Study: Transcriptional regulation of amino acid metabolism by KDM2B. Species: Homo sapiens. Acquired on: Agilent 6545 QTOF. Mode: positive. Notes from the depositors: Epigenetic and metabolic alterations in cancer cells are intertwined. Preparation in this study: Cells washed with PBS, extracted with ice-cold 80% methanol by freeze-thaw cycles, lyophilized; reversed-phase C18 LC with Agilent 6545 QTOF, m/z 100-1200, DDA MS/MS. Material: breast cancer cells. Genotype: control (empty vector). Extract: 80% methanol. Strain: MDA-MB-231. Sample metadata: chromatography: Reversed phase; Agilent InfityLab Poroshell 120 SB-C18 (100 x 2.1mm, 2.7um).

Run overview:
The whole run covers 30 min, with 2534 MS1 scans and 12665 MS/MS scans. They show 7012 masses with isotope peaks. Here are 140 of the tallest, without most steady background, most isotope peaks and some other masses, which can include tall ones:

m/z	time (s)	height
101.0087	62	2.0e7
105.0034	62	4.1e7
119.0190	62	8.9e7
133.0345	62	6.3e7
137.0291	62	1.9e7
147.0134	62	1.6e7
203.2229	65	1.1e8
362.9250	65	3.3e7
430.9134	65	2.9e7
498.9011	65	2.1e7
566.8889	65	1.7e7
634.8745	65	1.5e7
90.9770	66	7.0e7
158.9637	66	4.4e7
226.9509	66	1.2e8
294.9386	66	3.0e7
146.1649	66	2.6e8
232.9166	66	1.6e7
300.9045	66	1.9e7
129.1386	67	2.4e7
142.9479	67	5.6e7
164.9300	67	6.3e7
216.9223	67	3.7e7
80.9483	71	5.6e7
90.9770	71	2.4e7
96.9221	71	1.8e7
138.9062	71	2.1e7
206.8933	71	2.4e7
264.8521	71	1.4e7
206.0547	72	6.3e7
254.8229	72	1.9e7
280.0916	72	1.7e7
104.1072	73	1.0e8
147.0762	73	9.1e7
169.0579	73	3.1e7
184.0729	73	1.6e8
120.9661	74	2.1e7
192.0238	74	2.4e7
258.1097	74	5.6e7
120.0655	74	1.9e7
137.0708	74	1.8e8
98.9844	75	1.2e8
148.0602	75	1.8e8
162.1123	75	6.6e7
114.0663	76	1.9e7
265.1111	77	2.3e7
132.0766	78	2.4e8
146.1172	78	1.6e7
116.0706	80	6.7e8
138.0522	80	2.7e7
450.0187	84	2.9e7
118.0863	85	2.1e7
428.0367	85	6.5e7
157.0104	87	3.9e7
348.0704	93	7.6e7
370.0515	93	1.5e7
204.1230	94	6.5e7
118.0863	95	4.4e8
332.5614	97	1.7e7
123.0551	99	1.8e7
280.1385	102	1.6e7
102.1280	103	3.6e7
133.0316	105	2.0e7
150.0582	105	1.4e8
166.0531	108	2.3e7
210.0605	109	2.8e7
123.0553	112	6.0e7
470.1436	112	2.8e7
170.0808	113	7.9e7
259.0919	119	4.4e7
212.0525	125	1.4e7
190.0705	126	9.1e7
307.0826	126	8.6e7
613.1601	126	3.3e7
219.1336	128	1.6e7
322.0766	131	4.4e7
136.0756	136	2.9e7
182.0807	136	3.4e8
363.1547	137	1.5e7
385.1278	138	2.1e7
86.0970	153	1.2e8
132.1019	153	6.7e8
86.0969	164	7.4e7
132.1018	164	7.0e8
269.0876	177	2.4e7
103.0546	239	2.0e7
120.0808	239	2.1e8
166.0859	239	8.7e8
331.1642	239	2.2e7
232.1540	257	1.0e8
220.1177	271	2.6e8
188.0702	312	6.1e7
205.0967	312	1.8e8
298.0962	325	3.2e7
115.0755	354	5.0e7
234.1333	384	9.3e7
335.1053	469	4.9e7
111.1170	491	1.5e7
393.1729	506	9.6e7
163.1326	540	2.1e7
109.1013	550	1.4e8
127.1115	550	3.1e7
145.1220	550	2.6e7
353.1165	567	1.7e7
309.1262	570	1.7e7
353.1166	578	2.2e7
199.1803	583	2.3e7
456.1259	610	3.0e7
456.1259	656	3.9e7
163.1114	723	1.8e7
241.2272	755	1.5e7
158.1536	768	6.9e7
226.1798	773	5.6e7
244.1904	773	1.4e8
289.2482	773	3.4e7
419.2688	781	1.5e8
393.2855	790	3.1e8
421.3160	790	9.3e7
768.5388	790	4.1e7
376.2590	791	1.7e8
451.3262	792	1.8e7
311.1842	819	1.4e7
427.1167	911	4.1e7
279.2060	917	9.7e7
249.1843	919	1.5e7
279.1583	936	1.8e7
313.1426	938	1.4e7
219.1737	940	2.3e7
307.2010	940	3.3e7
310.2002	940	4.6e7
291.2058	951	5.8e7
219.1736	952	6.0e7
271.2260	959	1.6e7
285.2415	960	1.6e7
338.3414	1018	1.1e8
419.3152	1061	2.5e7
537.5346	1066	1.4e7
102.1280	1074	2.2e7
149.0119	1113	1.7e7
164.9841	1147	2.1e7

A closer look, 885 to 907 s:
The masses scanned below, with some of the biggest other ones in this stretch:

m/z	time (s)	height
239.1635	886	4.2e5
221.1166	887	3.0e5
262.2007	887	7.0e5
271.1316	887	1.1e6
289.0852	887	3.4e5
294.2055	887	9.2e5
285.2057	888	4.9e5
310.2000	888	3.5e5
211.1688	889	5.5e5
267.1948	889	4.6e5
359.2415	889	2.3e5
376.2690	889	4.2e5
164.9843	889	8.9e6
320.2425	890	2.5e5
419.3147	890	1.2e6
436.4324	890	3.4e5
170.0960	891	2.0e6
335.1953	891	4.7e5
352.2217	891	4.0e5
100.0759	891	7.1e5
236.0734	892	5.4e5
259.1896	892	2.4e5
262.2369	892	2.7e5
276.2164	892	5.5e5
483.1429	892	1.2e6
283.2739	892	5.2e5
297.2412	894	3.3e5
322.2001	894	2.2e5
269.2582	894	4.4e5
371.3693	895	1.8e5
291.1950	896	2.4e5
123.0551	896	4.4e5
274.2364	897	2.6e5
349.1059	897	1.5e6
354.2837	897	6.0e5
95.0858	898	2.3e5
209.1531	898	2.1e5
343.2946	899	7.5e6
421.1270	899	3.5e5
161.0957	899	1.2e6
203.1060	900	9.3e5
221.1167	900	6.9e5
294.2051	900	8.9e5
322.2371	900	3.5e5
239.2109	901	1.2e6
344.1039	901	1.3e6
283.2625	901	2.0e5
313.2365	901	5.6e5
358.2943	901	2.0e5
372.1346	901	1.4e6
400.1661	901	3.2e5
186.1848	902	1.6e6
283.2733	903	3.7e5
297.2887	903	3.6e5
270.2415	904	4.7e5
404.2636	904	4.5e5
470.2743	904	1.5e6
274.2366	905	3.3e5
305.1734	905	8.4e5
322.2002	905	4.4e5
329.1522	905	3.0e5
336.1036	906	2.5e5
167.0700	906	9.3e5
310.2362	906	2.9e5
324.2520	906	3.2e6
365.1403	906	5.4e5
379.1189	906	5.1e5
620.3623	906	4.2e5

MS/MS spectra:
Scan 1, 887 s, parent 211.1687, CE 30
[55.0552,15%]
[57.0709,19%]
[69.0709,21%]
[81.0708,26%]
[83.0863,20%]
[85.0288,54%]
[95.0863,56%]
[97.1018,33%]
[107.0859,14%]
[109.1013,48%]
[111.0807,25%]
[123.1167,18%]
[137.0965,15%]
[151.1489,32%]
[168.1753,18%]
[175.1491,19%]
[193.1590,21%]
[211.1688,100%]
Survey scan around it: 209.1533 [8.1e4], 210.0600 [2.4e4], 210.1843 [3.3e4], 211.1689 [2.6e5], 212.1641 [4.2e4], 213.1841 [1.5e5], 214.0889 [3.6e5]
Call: Fragments: 151.1489 C11H19+, 109.1013 C8H13+, 97.1018 C7H13+, 95.0863 C7H11+, 85.0288 C4H5O2+, 81.0708 C6H9+. The ion is C13H23O2+.

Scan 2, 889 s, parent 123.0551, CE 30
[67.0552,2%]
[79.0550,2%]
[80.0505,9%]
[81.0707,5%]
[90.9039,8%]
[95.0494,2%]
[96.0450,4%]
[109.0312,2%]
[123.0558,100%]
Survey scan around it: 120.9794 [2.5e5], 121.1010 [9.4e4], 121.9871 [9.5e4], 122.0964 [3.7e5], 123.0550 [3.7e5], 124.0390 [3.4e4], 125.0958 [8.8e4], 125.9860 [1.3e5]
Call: Fragment formulas: 96.0450 C5H6NO+, 80.0505 C5H6N+, 67.0552 C5H7+. Likely Nicotinamide, NC(=O)c1cccnc1 (C6H6N2O, [M+H]+).

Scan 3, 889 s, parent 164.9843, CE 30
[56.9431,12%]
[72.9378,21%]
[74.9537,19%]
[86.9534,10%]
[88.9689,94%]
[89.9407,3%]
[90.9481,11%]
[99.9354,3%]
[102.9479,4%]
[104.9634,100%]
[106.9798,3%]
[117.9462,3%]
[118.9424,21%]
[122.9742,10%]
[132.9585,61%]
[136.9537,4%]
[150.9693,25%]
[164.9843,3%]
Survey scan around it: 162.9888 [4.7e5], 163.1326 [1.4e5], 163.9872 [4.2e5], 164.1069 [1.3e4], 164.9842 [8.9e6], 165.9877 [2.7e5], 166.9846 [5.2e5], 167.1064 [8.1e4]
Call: Reads as inorganic or metal-containing ion.

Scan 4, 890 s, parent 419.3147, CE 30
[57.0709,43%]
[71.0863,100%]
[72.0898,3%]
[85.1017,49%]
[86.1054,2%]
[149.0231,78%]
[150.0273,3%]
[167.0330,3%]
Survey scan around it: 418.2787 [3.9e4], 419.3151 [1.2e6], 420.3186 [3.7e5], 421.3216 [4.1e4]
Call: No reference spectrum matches. Formula: undetermined. Small ions: 85.1017 C6H13+, 71.0863 C5H11+.

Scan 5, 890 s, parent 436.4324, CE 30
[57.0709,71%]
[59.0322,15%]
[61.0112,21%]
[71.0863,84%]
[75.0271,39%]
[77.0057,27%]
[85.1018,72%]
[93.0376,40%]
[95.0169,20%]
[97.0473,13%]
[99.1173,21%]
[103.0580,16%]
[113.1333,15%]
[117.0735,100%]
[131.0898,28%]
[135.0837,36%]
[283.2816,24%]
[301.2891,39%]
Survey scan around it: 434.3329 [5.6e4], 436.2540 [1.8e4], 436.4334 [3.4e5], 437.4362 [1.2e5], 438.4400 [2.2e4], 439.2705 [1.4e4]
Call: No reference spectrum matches. Formula: undetermined. Small ions: 113.1333 C8H17+, 99.1173 C7H15+, 85.1018 C6H13+.

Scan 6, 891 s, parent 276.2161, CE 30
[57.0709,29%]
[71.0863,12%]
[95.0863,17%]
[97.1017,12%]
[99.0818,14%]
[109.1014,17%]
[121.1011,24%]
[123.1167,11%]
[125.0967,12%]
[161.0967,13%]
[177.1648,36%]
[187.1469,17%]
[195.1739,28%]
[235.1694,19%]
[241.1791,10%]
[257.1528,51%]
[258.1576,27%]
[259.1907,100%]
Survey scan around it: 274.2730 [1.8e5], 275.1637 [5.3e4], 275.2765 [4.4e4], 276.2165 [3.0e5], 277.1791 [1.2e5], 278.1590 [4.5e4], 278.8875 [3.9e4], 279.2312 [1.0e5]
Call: Fragment formulas: 259.1907 C14H27O4+, 177.1648 C13H21+, 121.1011 C9H13+, 109.1014 C8H13+, 95.0863 C7H11+, 57.0709 C4H9+. Ion C14H30NO4+, likely [M+NH4]+ of C14H26O4; structure open.
Chance of each structure for C14H26O4 [M+NH4]+: Tetradecanedioic acid, O=C(O)CCCCCCCCCCCCC(=O)O (28%) | other (72%)

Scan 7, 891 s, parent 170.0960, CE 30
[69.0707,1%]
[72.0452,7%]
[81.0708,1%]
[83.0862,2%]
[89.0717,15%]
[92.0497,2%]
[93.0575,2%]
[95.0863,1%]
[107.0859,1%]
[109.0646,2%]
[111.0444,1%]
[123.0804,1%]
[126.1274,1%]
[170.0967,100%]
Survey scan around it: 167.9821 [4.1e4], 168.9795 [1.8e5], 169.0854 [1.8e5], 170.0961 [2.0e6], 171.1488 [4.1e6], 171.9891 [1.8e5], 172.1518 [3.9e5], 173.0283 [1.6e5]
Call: Assigned product ions: 92.0497 C6H6N+, 81.0708 C6H9+. The ion is C12H12N+.

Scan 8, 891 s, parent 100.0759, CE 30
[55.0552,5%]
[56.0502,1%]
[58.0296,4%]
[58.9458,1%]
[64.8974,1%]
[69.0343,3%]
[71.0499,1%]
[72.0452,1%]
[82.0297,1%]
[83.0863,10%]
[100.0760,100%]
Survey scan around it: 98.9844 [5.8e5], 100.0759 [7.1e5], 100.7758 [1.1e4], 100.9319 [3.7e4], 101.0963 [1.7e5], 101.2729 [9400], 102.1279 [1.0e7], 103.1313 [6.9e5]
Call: Fragments: 58.0296 C2H4NO+, 55.0552 C4H7+. Tentative composition C5H10NO+.

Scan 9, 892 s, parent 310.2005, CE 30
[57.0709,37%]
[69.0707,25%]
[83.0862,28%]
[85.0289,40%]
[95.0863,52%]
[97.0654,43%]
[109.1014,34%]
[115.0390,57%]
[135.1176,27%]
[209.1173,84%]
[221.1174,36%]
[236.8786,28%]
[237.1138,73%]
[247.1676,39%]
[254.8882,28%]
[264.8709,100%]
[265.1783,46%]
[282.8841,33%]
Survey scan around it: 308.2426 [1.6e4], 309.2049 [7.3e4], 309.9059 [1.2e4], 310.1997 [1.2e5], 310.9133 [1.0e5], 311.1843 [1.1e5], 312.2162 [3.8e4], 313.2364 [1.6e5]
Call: Fragments: 237.1138 C13H17O4+, 209.1173 C12H17O3+. Tentative composition C17H28NO4+.

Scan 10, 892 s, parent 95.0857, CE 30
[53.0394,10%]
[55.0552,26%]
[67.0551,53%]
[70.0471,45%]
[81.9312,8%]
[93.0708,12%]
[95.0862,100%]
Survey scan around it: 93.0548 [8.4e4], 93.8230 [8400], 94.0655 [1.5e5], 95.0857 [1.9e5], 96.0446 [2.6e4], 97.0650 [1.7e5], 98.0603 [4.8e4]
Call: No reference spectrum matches. Formula: undetermined. Losses from the precursor: C2H4 to 67.0551, C3H6 to 53.0394.

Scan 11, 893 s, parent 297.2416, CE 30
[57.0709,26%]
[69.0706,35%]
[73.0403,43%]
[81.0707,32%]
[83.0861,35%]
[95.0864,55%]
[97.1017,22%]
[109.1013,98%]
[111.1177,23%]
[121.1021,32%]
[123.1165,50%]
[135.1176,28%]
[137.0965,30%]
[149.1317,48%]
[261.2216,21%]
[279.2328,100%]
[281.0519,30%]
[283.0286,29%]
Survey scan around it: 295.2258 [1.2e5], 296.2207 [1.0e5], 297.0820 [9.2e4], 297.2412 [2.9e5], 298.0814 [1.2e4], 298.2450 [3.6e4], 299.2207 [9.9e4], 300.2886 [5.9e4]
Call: Fragments: 279.2328 C18H31O2+, 109.1013 C8H13+. The ion is C18H33O3+.

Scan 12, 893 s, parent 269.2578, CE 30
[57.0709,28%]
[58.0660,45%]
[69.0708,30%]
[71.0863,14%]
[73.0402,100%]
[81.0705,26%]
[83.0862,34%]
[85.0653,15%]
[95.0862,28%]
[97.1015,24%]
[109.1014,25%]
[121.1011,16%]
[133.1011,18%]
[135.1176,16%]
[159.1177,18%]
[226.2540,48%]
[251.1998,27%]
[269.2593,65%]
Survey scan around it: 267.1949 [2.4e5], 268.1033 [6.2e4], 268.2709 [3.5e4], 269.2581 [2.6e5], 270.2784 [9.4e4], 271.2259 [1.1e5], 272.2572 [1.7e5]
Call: Ion C16H33N2O+, likely [M+H]+ of C16H32N2O; structure open. This scan alone may not settle the call.

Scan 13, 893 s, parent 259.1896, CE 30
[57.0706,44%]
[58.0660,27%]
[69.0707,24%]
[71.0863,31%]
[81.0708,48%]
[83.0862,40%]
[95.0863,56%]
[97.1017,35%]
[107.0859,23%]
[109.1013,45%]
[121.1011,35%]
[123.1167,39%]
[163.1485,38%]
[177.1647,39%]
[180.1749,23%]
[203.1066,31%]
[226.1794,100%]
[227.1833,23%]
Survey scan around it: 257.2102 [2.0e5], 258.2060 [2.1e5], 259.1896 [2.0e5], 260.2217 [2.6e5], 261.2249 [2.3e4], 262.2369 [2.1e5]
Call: Comes out with scan 6, and together they fit one molecule, C14H26O4, as [M+NH4]+ there and [M+H]+ here. That would make the ion C14H27O4+.

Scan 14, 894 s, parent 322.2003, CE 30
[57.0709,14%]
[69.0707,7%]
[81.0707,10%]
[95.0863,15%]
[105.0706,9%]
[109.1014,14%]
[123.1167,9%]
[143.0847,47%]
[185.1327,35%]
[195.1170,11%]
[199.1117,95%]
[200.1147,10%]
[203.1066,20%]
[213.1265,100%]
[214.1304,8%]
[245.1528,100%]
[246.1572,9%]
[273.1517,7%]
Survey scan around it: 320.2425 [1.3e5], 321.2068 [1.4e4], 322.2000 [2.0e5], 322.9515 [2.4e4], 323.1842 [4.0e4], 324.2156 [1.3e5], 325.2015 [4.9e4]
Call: Assigned product ions: 203.1066 C13H15O2+, 185.1327 C14H17+, 95.0863 C7H11+, 57.0709 C4H9+. Ion C18H28NO4+, likely [M+NH4]+ of C18H24O4; structure open.

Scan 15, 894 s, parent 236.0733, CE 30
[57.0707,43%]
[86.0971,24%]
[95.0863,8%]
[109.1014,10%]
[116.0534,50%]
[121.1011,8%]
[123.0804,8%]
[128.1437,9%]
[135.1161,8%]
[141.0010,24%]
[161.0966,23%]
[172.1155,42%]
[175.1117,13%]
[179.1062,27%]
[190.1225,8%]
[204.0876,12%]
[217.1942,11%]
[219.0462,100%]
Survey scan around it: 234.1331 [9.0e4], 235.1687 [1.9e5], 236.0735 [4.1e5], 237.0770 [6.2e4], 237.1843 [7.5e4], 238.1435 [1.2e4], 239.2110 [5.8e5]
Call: Fragment formulas: 161.0966 C11H13O+, 141.0010 C6H5O2S+, 95.0863 C7H11+, 57.0707 C4H9+. Tentative composition C12H14NO2S+.

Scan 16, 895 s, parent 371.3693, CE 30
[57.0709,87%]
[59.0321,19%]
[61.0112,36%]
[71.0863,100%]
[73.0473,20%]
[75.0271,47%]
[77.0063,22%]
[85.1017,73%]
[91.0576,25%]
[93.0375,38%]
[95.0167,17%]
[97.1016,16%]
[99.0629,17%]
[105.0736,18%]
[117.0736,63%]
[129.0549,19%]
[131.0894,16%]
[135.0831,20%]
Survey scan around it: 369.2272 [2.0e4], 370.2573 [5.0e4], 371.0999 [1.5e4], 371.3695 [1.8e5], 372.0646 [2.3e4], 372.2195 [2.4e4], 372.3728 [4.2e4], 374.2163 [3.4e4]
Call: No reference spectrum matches. Formula: undetermined. Small ions: 129.0549 C6H9O3+, 97.1016 C7H13+, 85.1017 C6H13+.

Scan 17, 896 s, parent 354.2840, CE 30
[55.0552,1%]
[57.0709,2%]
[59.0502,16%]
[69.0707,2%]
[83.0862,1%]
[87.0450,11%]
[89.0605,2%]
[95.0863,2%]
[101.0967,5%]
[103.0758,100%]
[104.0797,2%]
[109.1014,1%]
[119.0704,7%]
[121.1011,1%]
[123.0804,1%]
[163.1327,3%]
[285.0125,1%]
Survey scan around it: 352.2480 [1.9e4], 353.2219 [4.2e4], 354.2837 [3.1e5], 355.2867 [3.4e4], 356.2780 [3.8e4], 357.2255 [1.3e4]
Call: Peaks explained: 103.0758 C5H11O2+, 87.0450 C4H7O2+, 59.0502 C3H7O+. Ion C17H40NO6+, likely [M+NH4]+ of C17H36O6; structure open. Likely class: Organooxygen compounds.
Chance of each structure for C17H36O6 [M+NH4]+: CCCCOCCOCCOCOCCOCCOCCCC (42%) | other (58%)

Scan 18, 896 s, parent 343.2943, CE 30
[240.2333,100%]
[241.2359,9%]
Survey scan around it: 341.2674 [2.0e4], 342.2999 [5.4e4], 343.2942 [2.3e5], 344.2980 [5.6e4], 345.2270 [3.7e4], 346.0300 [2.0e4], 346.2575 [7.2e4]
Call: The ion is C19H39N2O3+.

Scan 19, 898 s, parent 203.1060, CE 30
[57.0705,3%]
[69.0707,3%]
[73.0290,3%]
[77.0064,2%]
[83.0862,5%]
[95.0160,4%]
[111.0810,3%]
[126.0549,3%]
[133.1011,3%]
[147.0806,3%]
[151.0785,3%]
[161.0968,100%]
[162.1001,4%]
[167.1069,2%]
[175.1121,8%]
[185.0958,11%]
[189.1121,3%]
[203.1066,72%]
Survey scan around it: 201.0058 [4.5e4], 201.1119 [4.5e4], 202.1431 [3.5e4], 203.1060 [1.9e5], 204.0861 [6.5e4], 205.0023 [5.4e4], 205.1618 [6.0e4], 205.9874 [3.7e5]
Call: Peaks explained: 185.0958 C13H13O+, 175.1121 C12H15O+, 161.0968 C11H13O+, 83.0862 C6H11+. The ion is C13H15O2+.

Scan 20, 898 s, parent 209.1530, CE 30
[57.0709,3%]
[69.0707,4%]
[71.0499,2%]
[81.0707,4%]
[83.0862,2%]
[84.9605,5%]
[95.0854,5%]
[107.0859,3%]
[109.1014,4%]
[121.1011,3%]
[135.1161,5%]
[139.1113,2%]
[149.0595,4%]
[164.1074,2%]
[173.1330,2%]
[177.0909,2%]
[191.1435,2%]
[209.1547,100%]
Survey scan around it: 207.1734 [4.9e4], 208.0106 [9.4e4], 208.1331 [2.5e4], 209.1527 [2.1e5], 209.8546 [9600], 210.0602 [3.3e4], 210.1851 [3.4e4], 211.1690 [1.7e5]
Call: Fragment formulas: 95.0854 C7H11+, 81.0707 C6H9+. The ion is C13H21O2+.

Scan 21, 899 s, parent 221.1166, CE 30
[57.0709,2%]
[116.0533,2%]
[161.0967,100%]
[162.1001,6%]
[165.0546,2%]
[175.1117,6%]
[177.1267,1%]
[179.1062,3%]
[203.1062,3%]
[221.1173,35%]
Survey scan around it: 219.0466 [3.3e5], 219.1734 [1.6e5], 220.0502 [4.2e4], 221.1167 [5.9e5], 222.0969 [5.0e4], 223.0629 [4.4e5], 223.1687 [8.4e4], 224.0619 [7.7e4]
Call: Fragment formulas: 175.1117 C12H15O+, 161.0967 C11H13O+. The ion is C13H17O3+.

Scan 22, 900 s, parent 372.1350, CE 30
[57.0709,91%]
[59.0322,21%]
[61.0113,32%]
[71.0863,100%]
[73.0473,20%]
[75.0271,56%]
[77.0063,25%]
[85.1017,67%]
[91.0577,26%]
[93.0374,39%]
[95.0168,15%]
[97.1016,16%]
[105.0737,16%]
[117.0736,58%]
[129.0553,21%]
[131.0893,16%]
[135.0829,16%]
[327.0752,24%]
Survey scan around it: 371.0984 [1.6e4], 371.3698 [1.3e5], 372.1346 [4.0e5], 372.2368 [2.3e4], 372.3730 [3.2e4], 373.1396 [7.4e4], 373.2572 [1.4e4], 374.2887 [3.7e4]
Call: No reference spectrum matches. Formula: undetermined. Small ions: 129.0553 C6H9O3+, 97.1016 C7H13+, 85.1017 C6H13+.

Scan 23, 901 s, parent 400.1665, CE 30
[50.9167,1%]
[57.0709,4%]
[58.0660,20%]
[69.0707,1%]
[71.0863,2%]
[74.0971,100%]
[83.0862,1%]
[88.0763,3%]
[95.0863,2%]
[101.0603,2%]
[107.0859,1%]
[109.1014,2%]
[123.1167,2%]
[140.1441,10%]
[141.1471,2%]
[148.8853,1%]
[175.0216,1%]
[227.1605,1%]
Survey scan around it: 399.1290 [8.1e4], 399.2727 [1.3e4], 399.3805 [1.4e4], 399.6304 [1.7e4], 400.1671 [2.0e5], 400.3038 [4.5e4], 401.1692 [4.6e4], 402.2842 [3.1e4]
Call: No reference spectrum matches. Formula candidates: C22H27NO4P+, score 0.39. Small ions: 140.1441 C9H18N+, 74.0971 C4H12N+.

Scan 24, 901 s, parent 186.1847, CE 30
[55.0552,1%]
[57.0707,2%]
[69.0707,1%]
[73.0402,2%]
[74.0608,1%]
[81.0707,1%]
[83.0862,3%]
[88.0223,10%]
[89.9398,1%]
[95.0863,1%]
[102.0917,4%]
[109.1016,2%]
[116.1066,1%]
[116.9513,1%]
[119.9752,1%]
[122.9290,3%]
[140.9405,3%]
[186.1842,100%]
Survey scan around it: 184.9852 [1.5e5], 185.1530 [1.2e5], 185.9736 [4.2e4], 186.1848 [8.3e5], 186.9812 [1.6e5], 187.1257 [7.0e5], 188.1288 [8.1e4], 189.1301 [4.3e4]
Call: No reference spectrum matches. Formula: undetermined. Small ions: 102.0917 C5H12NO+, 83.0862 C6H11+.

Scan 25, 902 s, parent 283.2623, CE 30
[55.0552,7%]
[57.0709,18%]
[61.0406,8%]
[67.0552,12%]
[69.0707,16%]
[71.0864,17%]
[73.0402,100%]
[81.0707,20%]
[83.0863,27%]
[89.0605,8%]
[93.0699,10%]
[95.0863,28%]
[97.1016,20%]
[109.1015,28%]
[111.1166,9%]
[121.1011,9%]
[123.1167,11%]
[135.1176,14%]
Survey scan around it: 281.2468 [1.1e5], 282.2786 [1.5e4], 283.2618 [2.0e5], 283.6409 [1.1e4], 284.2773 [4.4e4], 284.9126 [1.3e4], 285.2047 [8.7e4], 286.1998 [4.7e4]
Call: Assigned product ions: 109.1015 C8H13+, 97.1016 C7H13+, 95.0863 C7H11+, 83.0863 C6H11+, 81.0707 C6H9+, 57.0709 C4H9+. Ion C18H35O2+, likely [M+H]+ of C18H34O2; structure open.

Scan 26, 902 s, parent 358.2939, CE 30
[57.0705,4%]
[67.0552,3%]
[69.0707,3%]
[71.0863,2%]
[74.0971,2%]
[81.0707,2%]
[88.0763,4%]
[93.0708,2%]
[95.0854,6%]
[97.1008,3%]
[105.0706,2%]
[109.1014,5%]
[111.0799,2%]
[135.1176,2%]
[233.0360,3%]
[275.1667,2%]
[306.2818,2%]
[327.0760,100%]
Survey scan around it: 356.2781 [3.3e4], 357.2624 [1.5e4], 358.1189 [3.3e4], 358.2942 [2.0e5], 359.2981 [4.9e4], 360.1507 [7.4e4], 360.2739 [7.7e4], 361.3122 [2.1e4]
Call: Peaks explained: 109.1014 C8H13+, 95.0854 C7H11+, 57.0705 C4H9+. Ion C20H40NO4+, likely [M+NH4]+ of C20H36O4; structure open. Some main peaks are unassigned, so the spectrum may be mixed.

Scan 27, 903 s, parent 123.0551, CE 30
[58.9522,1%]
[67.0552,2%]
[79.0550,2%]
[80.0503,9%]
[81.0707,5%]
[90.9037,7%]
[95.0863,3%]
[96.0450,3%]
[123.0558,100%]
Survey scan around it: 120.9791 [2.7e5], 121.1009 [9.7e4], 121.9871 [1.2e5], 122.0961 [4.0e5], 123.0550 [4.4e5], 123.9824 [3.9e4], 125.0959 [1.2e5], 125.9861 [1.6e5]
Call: Fragments: 96.0450 C5H6NO+, 80.0503 C5H6N+, 67.0552 C5H7+. Likely Nicotinamide, NC(=O)c1cccnc1 (C6H6N2O, [M+H]+).

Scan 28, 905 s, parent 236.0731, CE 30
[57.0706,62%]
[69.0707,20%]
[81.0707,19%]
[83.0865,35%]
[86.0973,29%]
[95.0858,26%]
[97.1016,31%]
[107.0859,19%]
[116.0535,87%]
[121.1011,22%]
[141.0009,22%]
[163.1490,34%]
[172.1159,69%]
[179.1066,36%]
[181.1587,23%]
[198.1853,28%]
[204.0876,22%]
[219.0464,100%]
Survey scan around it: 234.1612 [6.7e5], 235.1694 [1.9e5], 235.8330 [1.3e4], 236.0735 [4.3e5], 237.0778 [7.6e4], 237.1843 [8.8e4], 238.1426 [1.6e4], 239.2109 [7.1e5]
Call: Assigned ions: 95.0858 C7H11+, 83.0865 C6H11+, 57.0706 C4H9+. Tentative composition C12H14NO2S+.

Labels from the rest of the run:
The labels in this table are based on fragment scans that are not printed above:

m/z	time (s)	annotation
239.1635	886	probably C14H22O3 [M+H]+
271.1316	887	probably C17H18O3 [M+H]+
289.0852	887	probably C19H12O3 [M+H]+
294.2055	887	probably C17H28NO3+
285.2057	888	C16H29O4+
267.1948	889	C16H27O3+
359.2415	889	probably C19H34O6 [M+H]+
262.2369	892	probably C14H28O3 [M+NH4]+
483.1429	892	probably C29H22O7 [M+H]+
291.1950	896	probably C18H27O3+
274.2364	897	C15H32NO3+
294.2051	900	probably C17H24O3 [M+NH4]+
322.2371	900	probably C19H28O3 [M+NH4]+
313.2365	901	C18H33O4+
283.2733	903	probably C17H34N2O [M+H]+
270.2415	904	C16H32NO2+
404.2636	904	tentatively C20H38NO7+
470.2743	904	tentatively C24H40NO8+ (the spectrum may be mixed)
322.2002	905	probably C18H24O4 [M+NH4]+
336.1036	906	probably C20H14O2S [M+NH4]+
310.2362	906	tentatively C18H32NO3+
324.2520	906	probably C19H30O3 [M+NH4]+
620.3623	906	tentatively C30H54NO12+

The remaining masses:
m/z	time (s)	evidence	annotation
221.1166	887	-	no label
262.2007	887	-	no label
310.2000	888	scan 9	tentatively C17H28NO4+
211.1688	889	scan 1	C13H23O2+
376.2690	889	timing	probably [M+NH4]+ of the molecule that gives 359.2415 (C19H34O6)
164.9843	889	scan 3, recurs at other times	probably an inorganic or metal-containing ion (perhaps background, or a peak's tail)
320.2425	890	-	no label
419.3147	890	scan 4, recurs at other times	no label (perhaps background, or a peak's tail)
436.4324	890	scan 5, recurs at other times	no label (perhaps background, or a peak's tail)
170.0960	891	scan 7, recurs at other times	probably C12H12N+ (perhaps background, or a peak's tail)
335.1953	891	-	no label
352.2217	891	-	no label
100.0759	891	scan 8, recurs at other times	tentatively C5H10NO+ (perhaps background, or a peak's tail)
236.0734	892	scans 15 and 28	tentatively C12H14NO2S+
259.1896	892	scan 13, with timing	probably [M+H]+ of the molecule that gives 276.2164 (C14H26O4)
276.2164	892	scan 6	probably C14H26O4 [M+NH4]+
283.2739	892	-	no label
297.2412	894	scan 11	C18H33O3+
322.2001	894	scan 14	probably C18H24O4 [M+NH4]+
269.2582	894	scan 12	probably C16H32N2O [M+H]+
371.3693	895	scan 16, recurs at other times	no label (perhaps background, or a peak's tail)
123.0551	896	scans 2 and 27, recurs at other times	likely Nicotinamide, C6H6N2O [M+H]+ (perhaps background, or a peak's tail)
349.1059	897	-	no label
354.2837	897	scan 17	probably C17H36O6 [M+NH4]+
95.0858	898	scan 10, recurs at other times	no label (perhaps background, or a peak's tail)
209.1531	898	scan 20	C13H21O2+
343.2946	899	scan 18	C19H39N2O3+
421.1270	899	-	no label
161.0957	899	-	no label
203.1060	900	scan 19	C13H15O2+
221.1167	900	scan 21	C13H17O3+
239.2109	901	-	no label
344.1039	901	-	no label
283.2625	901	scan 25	probably C18H34O2 [M+H]+
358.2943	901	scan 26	probably C20H36O4 [M+NH4]+ (the spectrum may be mixed)
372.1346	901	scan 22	no label
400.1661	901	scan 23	no label
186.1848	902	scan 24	no label
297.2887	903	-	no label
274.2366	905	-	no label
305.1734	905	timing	probably [M+H]+ of the molecule that gives 322.2002 (C18H24O4)
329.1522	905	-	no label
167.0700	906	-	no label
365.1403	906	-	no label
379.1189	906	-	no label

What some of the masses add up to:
- At 889 s, 2 masses probably come from one molecule, C19H34O6: 359.2415 [M+H]+ and 376.2690 [M+NH4]+.
- At 892 s, 2 masses probably come from one molecule, C14H26O4: 276.2164 [M+NH4]+ and 259.1896 [M+H]+.
- At 905 s, 2 masses probably come from one molecule, C18H24O4: 322.2002 [M+NH4]+ and 305.1734 [M+H]+.